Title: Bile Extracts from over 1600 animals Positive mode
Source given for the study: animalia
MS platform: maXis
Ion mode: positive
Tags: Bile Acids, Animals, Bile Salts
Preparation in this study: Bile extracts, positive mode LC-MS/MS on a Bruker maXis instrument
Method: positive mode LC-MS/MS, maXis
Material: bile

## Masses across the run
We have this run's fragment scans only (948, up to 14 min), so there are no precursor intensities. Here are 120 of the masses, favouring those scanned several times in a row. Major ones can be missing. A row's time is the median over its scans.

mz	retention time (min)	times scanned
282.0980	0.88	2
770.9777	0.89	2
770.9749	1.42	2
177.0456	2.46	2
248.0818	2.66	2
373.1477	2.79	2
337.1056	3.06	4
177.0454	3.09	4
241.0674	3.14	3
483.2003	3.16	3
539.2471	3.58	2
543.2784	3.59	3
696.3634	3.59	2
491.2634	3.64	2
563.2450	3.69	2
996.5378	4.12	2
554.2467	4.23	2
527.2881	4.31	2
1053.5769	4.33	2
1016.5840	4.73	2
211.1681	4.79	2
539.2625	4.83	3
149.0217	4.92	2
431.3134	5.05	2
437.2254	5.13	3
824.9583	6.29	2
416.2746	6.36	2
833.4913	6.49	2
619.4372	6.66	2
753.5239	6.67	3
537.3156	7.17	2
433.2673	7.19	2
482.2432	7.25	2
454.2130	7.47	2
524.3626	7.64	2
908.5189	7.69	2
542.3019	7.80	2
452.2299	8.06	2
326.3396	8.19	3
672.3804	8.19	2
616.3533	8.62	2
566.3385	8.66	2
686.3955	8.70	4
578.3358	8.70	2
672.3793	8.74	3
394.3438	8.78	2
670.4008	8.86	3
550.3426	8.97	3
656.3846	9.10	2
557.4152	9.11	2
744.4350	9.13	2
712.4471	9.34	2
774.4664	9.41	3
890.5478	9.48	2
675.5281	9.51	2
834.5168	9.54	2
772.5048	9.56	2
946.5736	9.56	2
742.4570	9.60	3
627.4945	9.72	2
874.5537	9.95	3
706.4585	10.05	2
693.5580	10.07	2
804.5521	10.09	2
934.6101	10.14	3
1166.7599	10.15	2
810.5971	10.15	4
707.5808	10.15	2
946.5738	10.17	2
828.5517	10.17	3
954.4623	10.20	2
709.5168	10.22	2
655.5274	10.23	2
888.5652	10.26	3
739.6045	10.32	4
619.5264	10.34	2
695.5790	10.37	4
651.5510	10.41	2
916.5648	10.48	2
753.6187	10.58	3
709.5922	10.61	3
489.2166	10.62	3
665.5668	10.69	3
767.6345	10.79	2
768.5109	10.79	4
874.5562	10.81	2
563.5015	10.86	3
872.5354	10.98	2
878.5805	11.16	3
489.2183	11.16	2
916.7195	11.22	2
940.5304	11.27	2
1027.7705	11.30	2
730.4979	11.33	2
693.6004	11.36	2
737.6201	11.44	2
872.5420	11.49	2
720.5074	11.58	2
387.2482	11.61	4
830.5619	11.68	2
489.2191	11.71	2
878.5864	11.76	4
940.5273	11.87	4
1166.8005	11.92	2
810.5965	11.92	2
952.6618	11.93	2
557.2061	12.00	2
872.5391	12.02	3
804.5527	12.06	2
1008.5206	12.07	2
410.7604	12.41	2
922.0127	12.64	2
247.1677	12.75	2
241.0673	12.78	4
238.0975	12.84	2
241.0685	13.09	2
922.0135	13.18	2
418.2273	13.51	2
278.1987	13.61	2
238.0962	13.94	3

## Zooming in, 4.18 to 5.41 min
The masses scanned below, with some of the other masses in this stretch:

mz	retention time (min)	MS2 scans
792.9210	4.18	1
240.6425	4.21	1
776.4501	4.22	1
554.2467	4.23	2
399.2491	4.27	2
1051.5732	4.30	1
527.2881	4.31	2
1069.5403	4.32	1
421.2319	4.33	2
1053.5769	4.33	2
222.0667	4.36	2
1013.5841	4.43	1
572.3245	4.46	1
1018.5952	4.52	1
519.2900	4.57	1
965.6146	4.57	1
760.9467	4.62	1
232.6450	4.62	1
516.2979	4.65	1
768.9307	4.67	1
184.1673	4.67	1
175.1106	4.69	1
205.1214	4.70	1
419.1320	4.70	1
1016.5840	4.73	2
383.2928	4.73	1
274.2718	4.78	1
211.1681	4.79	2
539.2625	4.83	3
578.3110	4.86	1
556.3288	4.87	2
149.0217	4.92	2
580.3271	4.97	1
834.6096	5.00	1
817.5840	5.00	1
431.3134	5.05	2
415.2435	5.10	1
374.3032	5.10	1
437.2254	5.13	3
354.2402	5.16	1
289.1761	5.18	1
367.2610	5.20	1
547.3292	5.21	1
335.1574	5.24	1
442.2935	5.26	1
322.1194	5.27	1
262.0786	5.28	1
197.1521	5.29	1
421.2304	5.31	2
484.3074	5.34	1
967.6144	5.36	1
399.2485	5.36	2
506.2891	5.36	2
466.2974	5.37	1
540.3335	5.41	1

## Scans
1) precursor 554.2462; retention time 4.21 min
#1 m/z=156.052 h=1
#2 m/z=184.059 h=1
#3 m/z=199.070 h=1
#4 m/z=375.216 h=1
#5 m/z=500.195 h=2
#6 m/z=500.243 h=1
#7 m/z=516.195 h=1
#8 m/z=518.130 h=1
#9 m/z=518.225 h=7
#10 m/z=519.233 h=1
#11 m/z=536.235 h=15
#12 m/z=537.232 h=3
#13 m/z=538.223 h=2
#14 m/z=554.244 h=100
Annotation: Losses from the precursor: H2O to 536.235, 2 H2O to 518.225. Formula candidates: C27H35F3N3O6+ 0.11. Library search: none.

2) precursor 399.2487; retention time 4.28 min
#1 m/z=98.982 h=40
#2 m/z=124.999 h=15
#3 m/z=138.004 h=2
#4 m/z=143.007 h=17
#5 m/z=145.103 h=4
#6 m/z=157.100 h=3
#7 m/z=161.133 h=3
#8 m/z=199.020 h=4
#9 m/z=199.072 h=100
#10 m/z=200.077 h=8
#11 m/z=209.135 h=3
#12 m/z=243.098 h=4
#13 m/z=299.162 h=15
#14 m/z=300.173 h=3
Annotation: [M+H]+ of C18H39O7P; best candidate, uncertain: Tri(butoxyethyl)phosphate, CCCCOCCOP(=O)(OCCOCCCC)OCCOCCCC. Class: Organic phosphoric acids and derivatives. A better scan would help confirm this.
Possible structures for C18H39O7P [M+H]+ (probability): 0.58 Tri(butoxyethyl)phosphate, CCCCOCCOP(=O)(OCCOCCCC)OCCOCCCC; 0.04 tris[1-(2-methylpropoxy)ethyl] phosphate, CC(C)COC(C)OP(=O)(OC(C)OCC(C)C)OC(C)OCC(C)C; 0.38 none of these
Peaks: 243.098 = C8H20O6P+ loss of C10H20O; 199.072 = C6H16O5P+; 124.999 = C2H6O4P+

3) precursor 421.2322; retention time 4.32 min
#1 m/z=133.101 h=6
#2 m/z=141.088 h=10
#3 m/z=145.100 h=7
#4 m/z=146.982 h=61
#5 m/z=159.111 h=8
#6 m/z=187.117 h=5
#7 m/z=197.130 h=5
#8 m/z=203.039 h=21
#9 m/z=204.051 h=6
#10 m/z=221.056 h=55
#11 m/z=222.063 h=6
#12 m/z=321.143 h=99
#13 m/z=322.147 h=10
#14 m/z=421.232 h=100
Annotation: C18H39NaO7P+; most likely C18H39O7P as [M+Na]+. No structure assigned.

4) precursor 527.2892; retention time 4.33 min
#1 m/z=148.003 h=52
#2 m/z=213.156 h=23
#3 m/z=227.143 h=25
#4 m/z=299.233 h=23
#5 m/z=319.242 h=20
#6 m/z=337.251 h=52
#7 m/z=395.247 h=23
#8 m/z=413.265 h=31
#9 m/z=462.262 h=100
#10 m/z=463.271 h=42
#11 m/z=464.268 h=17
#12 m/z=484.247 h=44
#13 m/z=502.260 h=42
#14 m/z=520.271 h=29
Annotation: Losses from the precursor: CH2O2 + H2O to 463.271, C5H8O4 to 395.247. Formula: undetermined. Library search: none.

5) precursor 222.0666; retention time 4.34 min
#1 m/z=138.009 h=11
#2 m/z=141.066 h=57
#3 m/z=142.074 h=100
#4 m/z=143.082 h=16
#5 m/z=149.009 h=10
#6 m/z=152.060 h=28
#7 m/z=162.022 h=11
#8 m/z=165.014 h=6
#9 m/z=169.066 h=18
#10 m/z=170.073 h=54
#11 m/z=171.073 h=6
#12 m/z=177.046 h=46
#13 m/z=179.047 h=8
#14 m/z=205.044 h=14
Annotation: Best ion formula, uncertain: C12H13ClNO+. This spectrum alone may not be enough to confirm it. Much of the strong signal is not assigned to this ion.

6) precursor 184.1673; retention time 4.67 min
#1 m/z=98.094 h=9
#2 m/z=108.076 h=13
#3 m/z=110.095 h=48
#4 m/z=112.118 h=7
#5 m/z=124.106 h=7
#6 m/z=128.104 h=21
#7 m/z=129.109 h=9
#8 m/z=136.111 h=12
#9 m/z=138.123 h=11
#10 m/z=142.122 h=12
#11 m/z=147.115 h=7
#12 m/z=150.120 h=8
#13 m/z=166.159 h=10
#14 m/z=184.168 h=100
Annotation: Losses from the precursor: C4H8 to 128.104. Fragments with one fitting formula: 110.095 C7H12N+. Formula: undetermined. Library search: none.

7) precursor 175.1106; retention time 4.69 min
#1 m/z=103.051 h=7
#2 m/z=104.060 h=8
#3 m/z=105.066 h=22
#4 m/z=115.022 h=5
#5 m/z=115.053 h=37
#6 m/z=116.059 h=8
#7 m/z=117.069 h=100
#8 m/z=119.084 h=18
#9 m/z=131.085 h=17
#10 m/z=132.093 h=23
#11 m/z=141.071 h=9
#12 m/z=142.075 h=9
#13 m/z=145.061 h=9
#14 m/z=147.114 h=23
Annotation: C12H15O+; most likely C12H14O as [M+H]+. No structure assigned.
Peaks: 131.085 = C10H11+ loss of C2H4O; 117.069 = C9H9+ loss of C3H6O; 115.053 = C9H7+ loss of C3H8O

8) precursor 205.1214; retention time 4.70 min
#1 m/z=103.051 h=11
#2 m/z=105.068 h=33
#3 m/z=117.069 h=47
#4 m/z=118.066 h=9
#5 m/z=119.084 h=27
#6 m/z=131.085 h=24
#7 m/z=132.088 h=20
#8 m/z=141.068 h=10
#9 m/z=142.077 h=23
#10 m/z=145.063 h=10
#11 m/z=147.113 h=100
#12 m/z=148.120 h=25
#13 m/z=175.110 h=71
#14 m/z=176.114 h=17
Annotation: C13H17O2+; most likely C13H16O2 as [M+H]+. No structure assigned. Much of the strong signal is not assigned to this ion.

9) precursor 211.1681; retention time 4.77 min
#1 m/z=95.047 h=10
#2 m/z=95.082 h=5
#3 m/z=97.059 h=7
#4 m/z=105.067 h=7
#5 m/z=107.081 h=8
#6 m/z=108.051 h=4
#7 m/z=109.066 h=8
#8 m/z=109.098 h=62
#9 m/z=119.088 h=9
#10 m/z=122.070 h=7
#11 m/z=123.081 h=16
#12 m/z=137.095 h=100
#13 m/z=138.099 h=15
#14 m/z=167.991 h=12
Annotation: Composition C13H23O2+; not identified further.
Possible structures for C13H22O2 [M+H]+ (probability): 0.07 2-[(6S)-6-methyloctyl]-2H-uran-5-one, CCC(C)CCCCCC1C=CC(=O)O1; 0.04 3-(3-hydroxybutyl)-2,4,4-trimethylcyclohex-2-en-1-one, CC1=C(CCC(C)O)C(C)(C)CCC1=O; 0.03 tridec-3-ene-2,5-dione, CCCCCCCCC(=O)C=CC(C)=O; 0.86 none of these
Peaks: 137.095 = C9H13O+ loss of C4H10O; 123.081 = C8H11O+ loss of C5H12O; 95.047 = C6H7O+ loss of C7H16O

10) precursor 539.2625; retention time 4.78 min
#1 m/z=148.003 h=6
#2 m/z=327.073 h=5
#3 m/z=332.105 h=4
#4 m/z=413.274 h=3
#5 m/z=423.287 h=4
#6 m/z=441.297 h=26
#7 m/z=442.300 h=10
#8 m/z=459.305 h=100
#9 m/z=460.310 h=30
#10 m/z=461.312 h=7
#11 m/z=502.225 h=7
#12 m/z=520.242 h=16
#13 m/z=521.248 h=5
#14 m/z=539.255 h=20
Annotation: C26H44NaO8S+; most likely C26H44O8S as [M+Na]+. No structure assigned. Class: Steroids and steroid derivatives.
Peaks: 539.255 = precursor; 459.305 = C26H44NaO5+ loss of SO3; 441.297 = C26H42NaO4+ loss of H2O4S; 423.287 = C23H44NaO3S+ loss of C3O5

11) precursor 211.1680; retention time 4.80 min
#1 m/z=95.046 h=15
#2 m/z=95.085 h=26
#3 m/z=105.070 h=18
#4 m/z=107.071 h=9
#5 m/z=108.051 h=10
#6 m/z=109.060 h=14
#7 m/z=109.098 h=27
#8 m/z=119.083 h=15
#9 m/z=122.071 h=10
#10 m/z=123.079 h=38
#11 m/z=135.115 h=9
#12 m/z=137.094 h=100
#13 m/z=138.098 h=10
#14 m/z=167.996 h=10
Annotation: Composition C13H23O2+; not identified further.
Possible structures for C13H22O2 [M+H]+ (probability): 0.08 4-(3-hydroxybutyl)-3,5,5-trimethylcyclohex-2-en-1-one, CC1=CC(=O)CC(C)(C)C1CCC(C)O; 0.04 2-[(6S)-6-methyloctyl]-2H-uran-5-one, CCC(C)CCCCCC1C=CC(=O)O1; 0.88 none of these
Peaks: 137.094 = C9H13O+ loss of C4H10O; 105.070 = C8H9+; 95.085 = C7H11+ loss of C6H12O2

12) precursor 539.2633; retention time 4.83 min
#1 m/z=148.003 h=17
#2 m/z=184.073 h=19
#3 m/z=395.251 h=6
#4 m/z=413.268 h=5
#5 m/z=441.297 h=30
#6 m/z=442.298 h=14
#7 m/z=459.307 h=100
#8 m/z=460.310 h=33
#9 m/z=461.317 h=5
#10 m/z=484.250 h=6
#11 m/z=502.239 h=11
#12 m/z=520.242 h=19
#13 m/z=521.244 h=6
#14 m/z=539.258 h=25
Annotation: Best ion formula, uncertain: C26H44NaO8S+. A better scan would help confirm this.

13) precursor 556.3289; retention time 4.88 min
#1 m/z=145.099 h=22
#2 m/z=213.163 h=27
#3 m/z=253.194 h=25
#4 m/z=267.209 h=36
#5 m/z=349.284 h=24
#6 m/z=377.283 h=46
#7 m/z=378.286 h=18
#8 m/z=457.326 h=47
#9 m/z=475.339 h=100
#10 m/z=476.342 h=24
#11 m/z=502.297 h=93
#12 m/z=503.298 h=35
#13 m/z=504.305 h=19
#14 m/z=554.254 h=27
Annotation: Tentatively CC(CCC(O)C(C)C(=O)NCCS(=O)(=O)O)C1CCC2C3C(O)CC4CC(O)CCC4(C)C3CC(O)C12C or a related isomer (C29H51NO8S, [M+H-H2O]+). Class: Steroids and steroid derivatives. A better scan would help confirm this.
Peaks: 502.297 = C29H44NO4S+ loss of 3 H2O; 475.339 = C29H47O5+ loss of H3NO2S; 457.326 = C29H45O4+; 267.209 = C20H27+; 253.194 = C19H25+; 213.163 = C16H21+; 145.099 = C11H13+

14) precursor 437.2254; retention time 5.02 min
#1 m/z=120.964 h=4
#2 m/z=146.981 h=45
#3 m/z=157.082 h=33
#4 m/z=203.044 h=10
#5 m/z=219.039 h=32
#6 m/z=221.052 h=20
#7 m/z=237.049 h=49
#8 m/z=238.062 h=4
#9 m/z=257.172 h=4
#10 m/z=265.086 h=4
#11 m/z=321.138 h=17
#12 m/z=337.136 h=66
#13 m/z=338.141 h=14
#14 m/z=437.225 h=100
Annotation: Composition C18H39NaO8P+; not identified further. Class: Organic phosphoric acids and derivatives.
Peaks: 437.225 = precursor; 337.136 = C12H27NaO7P+ loss of C6H12O; 219.039 = C6H13NaO5P+; 157.082 = C6H14NaO3+; 146.981 = C2H5NaO4P+

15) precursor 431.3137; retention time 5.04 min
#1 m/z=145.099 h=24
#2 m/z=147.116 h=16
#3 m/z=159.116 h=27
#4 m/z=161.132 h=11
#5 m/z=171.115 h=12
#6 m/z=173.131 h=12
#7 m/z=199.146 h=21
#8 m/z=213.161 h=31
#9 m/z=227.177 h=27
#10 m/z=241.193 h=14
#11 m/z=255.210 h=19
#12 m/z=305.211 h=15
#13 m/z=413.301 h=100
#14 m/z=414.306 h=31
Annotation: Level 2: C27H46O6 | [M+H-2H2O]+ | C1(O)CCC2(C)C(C1)CC(O)C1C2CC(O)C2(C)C(C(C)CCCC(CO)C(=O)O)CCC12.
Peaks: 413.301 = C27H41O3+ loss of H2O; 255.210 = C19H27+ loss of C8H16O4; 241.193 = C18H25+ loss of C9H18O4; 227.177 = C17H23+; 199.146 = C15H19+; 173.131 = C13H17+; 171.115 = C13H15+; 161.132 = C12H17+; 159.116 = C12H15+; 147.116 = C11H15+

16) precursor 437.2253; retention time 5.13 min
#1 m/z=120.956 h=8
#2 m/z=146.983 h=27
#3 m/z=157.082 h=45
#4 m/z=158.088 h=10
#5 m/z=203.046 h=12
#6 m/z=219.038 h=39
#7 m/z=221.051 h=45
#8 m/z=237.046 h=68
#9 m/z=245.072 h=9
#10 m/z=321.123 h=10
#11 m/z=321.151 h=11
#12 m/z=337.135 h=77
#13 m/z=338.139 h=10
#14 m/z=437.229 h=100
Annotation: [M+Na]+ of C18H39O8P; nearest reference CCCCOCCOP(=O)(OCCOCCCC)OCCOCCC(C)O, or a close isomer.
Peaks: 437.229 = precursor; 337.135 = C12H27NaO7P+ loss of C6H12O; 219.038 = C6H13NaO5P+; 157.082 = C6H14NaO3+; 146.983 = C4H4O4P+

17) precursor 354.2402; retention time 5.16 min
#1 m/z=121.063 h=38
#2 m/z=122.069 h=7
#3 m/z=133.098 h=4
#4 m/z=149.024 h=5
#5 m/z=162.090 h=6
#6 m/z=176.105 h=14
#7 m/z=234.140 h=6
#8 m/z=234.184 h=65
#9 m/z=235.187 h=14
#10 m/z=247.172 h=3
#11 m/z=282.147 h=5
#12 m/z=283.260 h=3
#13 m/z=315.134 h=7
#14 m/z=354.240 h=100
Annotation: Formula candidates: C23H32NO2+ 0.59. If right, neutral C23H31NO2, [M+H]+. Assuming C23H32NO2+: peaks explained: 282.147 C18H20NO2+, 234.184 C15H24NO+, 162.090 C10H12NO+, 121.063 C8H9O+. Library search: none.

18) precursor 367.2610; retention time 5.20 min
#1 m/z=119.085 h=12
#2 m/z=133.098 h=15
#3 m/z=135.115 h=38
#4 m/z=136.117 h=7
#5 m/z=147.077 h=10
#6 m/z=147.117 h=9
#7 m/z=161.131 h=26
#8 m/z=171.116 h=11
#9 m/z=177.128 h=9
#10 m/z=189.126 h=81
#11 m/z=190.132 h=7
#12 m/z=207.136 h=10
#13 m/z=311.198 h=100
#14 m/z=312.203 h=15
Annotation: Composition C25H35O2+; not identified further.
Peaks: 311.198 = C21H27O2+ loss of C4H8; 207.136 = C13H19O2+ loss of C12H16; 189.126 = C13H17O+ loss of C12H18O; 171.116 = C13H15+ loss of C12H20O2; 161.131 = C12H17+; 147.117 = C11H15+; 119.085 = C9H11+

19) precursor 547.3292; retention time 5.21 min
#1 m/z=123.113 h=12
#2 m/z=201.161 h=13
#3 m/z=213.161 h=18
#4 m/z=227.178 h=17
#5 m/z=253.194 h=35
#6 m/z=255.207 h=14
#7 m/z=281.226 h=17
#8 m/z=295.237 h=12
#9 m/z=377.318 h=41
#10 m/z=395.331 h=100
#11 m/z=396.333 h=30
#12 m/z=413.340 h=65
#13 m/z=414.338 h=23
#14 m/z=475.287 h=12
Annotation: C28H51O8S+; most likely C28H50O8S as [M+H]+. No structure assigned. Class: Steroids and steroid derivatives.
Peaks: 413.340 = C25H49O2S+ loss of C3H2O6; 395.331 = C25H47OS+ loss of C3H4O7; 281.226 = C21H29+; 253.194 = C19H25+; 227.178 = C17H23+

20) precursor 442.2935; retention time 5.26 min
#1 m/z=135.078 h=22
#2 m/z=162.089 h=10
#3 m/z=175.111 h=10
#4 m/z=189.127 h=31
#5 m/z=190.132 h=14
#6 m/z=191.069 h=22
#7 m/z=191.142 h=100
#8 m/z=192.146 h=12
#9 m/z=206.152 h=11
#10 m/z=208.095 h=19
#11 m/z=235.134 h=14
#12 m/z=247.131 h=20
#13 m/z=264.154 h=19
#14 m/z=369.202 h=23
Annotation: Best ion formula, uncertain: C27H40NO4+.
Peaks: 369.202 = C23H29O4+ loss of C4H11N; 247.131 = C15H19O3+ loss of C12H21NO; 235.134 = C17H17N+•; 208.095 = C11H14NO3+; 206.152 = C13H20NO+; 191.142 = C13H19O+; 191.069 = C11H11O3+; 189.127 = C13H17O+; 175.111 = C12H15O+

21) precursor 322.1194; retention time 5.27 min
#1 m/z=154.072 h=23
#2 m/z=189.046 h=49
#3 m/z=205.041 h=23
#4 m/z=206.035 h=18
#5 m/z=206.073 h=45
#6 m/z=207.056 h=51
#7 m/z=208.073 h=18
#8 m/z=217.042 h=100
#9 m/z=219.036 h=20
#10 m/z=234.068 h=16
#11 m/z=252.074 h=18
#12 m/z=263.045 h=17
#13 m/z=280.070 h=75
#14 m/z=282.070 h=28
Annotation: Losses from the precursor: C3H9N to 263.045. Formula: undetermined. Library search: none.

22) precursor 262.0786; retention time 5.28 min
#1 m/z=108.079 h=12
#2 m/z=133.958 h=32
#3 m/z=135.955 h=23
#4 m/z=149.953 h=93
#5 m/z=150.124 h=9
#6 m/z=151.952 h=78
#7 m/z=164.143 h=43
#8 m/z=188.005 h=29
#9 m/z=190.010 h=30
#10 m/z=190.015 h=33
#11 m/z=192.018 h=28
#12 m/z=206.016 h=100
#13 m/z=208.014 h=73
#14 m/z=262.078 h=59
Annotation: Losses from the precursor: C4H8 to 206.016. Fragments with one fitting formula: 108.079 C7H10N+. Formula: undetermined. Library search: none.

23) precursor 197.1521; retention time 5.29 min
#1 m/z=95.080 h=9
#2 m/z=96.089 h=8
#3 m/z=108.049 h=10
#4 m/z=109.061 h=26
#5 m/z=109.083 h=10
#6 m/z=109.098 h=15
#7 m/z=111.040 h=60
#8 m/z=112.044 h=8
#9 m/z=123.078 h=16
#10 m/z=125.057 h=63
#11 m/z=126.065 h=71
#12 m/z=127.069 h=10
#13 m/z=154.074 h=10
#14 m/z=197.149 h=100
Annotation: Fragments with one fitting formula: 126.065 C5H8N3O+. Formula: undetermined. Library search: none.

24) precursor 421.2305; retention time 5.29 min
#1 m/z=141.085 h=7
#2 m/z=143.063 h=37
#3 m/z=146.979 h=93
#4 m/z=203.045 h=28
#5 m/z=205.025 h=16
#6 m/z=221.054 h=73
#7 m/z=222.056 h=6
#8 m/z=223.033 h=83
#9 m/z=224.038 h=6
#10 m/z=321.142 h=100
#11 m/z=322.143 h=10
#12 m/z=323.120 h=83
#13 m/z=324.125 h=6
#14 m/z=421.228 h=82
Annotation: [M+Na]+ of C18H39O7P; best candidate, uncertain: Tri(butoxyethyl)phosphate, CCCCOCCOP(=O)(OCCOCCCC)OCCOCCCC. Class: Organic phosphoric acids and derivatives.
Possible structures for C18H39O7P [M+Na]+ (probability): 0.64 Tri(butoxyethyl)phosphate, CCCCOCCOP(=O)(OCCOCCCC)OCCOCCCC; 0.36 none of these
Peaks: 421.228 = precursor; 323.120 = C11H25NaO7P+ loss of C7H14; 321.142 = C12H27NaO6P+ loss of C6H12O; 223.033 = C5H13NaO6P+ loss of C13H26O; 221.054 = C6H15NaO5P+

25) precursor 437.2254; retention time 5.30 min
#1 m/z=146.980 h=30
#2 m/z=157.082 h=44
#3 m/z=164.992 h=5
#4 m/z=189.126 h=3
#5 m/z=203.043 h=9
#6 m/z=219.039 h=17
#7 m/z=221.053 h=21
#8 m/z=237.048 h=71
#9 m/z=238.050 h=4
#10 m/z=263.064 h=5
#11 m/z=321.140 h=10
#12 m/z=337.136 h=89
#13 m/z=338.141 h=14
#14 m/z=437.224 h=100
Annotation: C18H39NaO8P+; most likely C18H39O8P as [M+Na]+. No structure assigned. Class: Organic phosphoric acids and derivatives.
Possible structures for C18H39O8P [M+Na]+ (probability): 0.36 bis(2-butoxyethyl) 2-(4-hydroxybutoxy)ethyl phosphate, CCCCOCCOP(=O)(OCCOCCCC)OCCOCCCCO; 0.25 bis(2-butoxyethyl) 2-(3-hydroxybutoxy)ethyl phosphate, CCCCOCCOP(=O)(OCCOCCCC)OCCOCCC(C)O; 0.04 bis(2-butoxyethyl) 2-(2-hydroxybutoxy)ethyl phosphate, CCCCOCCOP(=O)(OCCOCCCC)OCCOCC(O)CC (in silico); 0.35 none of these
Peaks: 437.224 = precursor; 337.136 = C12H27NaO7P+ loss of C6H12O; 263.064 = C8H17NaO6P+ loss of C10H22O2; 237.048 = C6H15NaO6P+; 221.053 = C6H15NaO5P+; 219.039 = C6H13NaO5P+; 203.043 = C6H13NaO4P+; 157.082 = C6H14NaO3+; 146.980 = C2H5NaO4P+

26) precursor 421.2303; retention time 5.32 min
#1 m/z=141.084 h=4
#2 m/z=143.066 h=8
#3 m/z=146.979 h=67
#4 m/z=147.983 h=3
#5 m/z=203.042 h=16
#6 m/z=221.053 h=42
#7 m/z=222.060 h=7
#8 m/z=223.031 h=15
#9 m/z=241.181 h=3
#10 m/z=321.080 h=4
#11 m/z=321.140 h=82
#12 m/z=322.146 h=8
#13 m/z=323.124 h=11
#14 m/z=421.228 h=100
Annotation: [M+Na]+ of C18H39O7P; best candidate, uncertain: Tri(butoxyethyl)phosphate, CCCCOCCOP(=O)(OCCOCCCC)OCCOCCCC. Class: Organic phosphoric acids and derivatives. A better scan would help confirm this.
Possible structures for C18H39O7P [M+Na]+ (probability): 0.59 Tri(butoxyethyl)phosphate, CCCCOCCOP(=O)(OCCOCCCC)OCCOCCCC; 0.41 none of these
Peaks: 421.228 = precursor; 321.140 = C12H27NaO6P+ loss of C6H12O; 221.053 = C6H15NaO5P+; 203.042 = C6H13NaO4P+; 143.066 = C5H12NaO3+

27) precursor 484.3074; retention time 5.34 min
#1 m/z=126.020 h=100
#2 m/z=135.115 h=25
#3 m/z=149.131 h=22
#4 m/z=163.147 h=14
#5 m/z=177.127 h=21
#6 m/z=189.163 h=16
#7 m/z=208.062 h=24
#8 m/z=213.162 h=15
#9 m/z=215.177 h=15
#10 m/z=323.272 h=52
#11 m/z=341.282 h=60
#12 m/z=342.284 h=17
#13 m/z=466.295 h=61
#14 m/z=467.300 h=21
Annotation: [M+H]+ of Taurolithocholic acid (C26H45NO5S); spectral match. CC(CCC(=O)NCCS(=O)(=O)O)C1CCC2C3CCC4CC(O)CCC4(C)C3CCC12C. (Steroids and steroid derivatives).
Peaks: 466.295 = C26H44NO4S+ loss of H2O; 341.282 = C24H37O+; 323.272 = C24H35+; 215.177 = C16H23+; 213.162 = C16H21+; 208.062 = C7H14NO4S+; 189.163 = C14H21+; 177.127 = C12H17O+; 163.147 = C12H19+; 149.131 = C11H17+

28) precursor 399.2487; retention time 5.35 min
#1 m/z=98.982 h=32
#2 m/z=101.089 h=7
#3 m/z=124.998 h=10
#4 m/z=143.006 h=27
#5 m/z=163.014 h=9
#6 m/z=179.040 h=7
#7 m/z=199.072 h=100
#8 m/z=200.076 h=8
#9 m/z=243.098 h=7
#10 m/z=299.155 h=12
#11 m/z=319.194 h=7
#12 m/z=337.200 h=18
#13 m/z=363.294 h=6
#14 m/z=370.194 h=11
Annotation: [M+H]+ of C18H39O7P; best candidate, uncertain: Tri(butoxyethyl)phosphate, CCCCOCCOP(=O)(OCCOCCCC)OCCOCCCC. Class: Organic phosphoric acids and derivatives.
Possible structures for C18H39O7P [M+H]+ (probability): 0.65 Tri(butoxyethyl)phosphate, CCCCOCCOP(=O)(OCCOCCCC)OCCOCCCC; 0.14 tris[1-(2-methylpropoxy)ethyl] phosphate, CC(C)COC(C)OP(=O)(OC(C)OCC(C)C)OC(C)OCC(C)C; 0.21 none of these
Peaks: 243.098 = C8H20O6P+ loss of C10H20O; 199.072 = C6H16O5P+; 163.014 = C5H8O4P+; 124.998 = C2H6O4P+

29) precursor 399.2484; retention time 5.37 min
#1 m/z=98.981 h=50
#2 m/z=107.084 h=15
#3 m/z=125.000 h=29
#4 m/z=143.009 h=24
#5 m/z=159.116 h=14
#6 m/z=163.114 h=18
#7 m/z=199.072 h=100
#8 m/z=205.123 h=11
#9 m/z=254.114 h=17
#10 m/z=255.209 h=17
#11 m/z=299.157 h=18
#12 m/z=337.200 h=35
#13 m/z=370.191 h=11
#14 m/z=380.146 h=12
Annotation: [M+H]+ of C18H39O7P; best candidate, uncertain: Tri(butoxyethyl)phosphate, CCCCOCCOP(=O)(OCCOCCCC)OCCOCCCC.

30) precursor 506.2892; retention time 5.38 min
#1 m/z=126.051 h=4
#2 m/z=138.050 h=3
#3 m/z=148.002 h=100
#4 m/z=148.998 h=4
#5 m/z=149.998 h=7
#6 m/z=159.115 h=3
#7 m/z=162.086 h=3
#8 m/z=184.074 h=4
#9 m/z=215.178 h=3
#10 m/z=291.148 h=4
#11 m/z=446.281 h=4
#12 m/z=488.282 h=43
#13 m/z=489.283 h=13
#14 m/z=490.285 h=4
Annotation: Appears at about the same time as scan 27, and the two masses fit one molecule, C26H45NO5S, as [M+H]+ there and [M+Na]+ here. So this ion is probably C26H45NNaO5S+.
Possible structures for C26H45NO5S [M+Na]+ (probability): 0.08 CC(CCC(=O)NCCS(=O)(=O)O)C1CCC2C3C(O)CC4CCCCC4(C)C3CCC12C; 0.04 CC(CCC(=O)NCCS(=O)(=O)O)C1CCC2C3CCC4CC(O)CCC4(C)C3CC(C)C12; 0.88 none of these
Peaks: 149.998 = C5H5NNaOS+

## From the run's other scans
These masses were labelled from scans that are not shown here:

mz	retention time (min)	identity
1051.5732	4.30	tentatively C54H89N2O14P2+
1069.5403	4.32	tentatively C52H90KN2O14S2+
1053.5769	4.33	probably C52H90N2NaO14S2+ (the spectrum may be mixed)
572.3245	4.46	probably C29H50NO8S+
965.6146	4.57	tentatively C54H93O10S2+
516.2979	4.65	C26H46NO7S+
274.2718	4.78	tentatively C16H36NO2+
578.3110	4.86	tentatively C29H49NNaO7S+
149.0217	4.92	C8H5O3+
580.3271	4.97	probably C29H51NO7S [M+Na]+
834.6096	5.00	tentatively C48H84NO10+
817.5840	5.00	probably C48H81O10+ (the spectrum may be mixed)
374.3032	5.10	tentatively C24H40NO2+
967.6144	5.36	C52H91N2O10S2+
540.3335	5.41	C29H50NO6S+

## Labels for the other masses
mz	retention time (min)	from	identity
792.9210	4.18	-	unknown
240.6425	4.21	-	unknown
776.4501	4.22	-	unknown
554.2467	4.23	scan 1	unknown
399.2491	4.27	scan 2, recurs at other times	tentatively Tri(butoxyethyl)phosphate, C18H39O7P [M+H]+, usually a lab contaminant (perhaps background, or a peak's tail)
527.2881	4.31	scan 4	unknown
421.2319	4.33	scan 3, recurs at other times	probably C18H39O7P [M+Na]+ (perhaps background, or a peak's tail)
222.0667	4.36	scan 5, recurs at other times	tentatively C12H13ClNO+ (the spectrum may be mixed) (perhaps background, or a peak's tail)
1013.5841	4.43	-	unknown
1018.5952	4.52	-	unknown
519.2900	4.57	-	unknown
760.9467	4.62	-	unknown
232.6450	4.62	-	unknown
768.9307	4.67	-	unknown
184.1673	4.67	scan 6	unknown
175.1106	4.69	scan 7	probably C12H14O [M+H]+
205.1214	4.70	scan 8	probably C13H16O2 [M+H]+ (the spectrum may be mixed)
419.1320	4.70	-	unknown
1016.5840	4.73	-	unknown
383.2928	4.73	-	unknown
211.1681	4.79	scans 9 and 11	C13H23O2+
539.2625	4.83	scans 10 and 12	probably C26H44O8S [M+Na]+
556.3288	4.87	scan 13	tentatively CC(CCC(O)C(C)C(=O)NCCS(=O)(=O)O)C1CCC2C3C(O)CC4CC(O)CCC4(C)C3CC(O)C12C or an isomer, C29H51NO8S [M+H-H2O]+
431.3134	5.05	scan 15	putatively CC(CCCC(CO)C(=O)O)C1CCC2C3C(O)CC4CC(O)CCC4(C)C3CC(O)C12C, C27H46O6 [M+H-2H2O]+
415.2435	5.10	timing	probably [M+H]+ of the molecule that gives 437.2254 (tentatively CCCCOCCOP(=O)(OCCOCCCC)OCCOCCC(C)O or an isomer), usually a lab contaminant
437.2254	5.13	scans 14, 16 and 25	tentatively CCCCOCCOP(=O)(OCCOCCCC)OCCOCCC(C)O or an isomer, C18H39O8P [M+Na]+, usually a lab contaminant
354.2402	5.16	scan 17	unknown
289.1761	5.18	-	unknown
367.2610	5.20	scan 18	C25H35O2+
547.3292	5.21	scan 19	probably C28H50O8S [M+H]+
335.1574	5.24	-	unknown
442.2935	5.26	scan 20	tentatively C27H40NO4+
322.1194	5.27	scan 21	unknown
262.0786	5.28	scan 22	unknown
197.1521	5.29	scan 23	unknown
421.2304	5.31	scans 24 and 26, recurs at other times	tentatively Tri(butoxyethyl)phosphate, C18H39O7P [M+Na]+, usually a lab contaminant (perhaps background, or a peak's tail)
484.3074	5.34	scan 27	putatively Taurolithocholic acid, C26H45NO5S [M+H]+
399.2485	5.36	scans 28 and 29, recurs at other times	tentatively Tri(butoxyethyl)phosphate, C18H39O7P [M+H]+, usually a lab contaminant (perhaps background, or a peak's tail)
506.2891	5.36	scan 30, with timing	probably [M+Na]+ of the molecule that gives 484.3074 (putatively Taurolithocholic acid)
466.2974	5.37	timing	probably [M+H-H2O]+ of the molecule that gives 484.3074 (putatively Taurolithocholic acid)

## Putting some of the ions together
- At 5.13 min, 2 masses probably come from one molecule, tentatively CCCCOCCOP(=O)(OCCOCCCC)OCCOCCC(C)O or an isomer (C18H39O8P), usually a lab contaminant: 437.2254 [M+Na]+ and 415.2435 [M+H]+.
- At 5.34 min, 3 masses probably come from one molecule, putatively Taurolithocholic acid (C26H45NO5S): 484.3074 [M+H]+, 506.2891 [M+Na]+ and 466.2974 [M+H-H2O]+.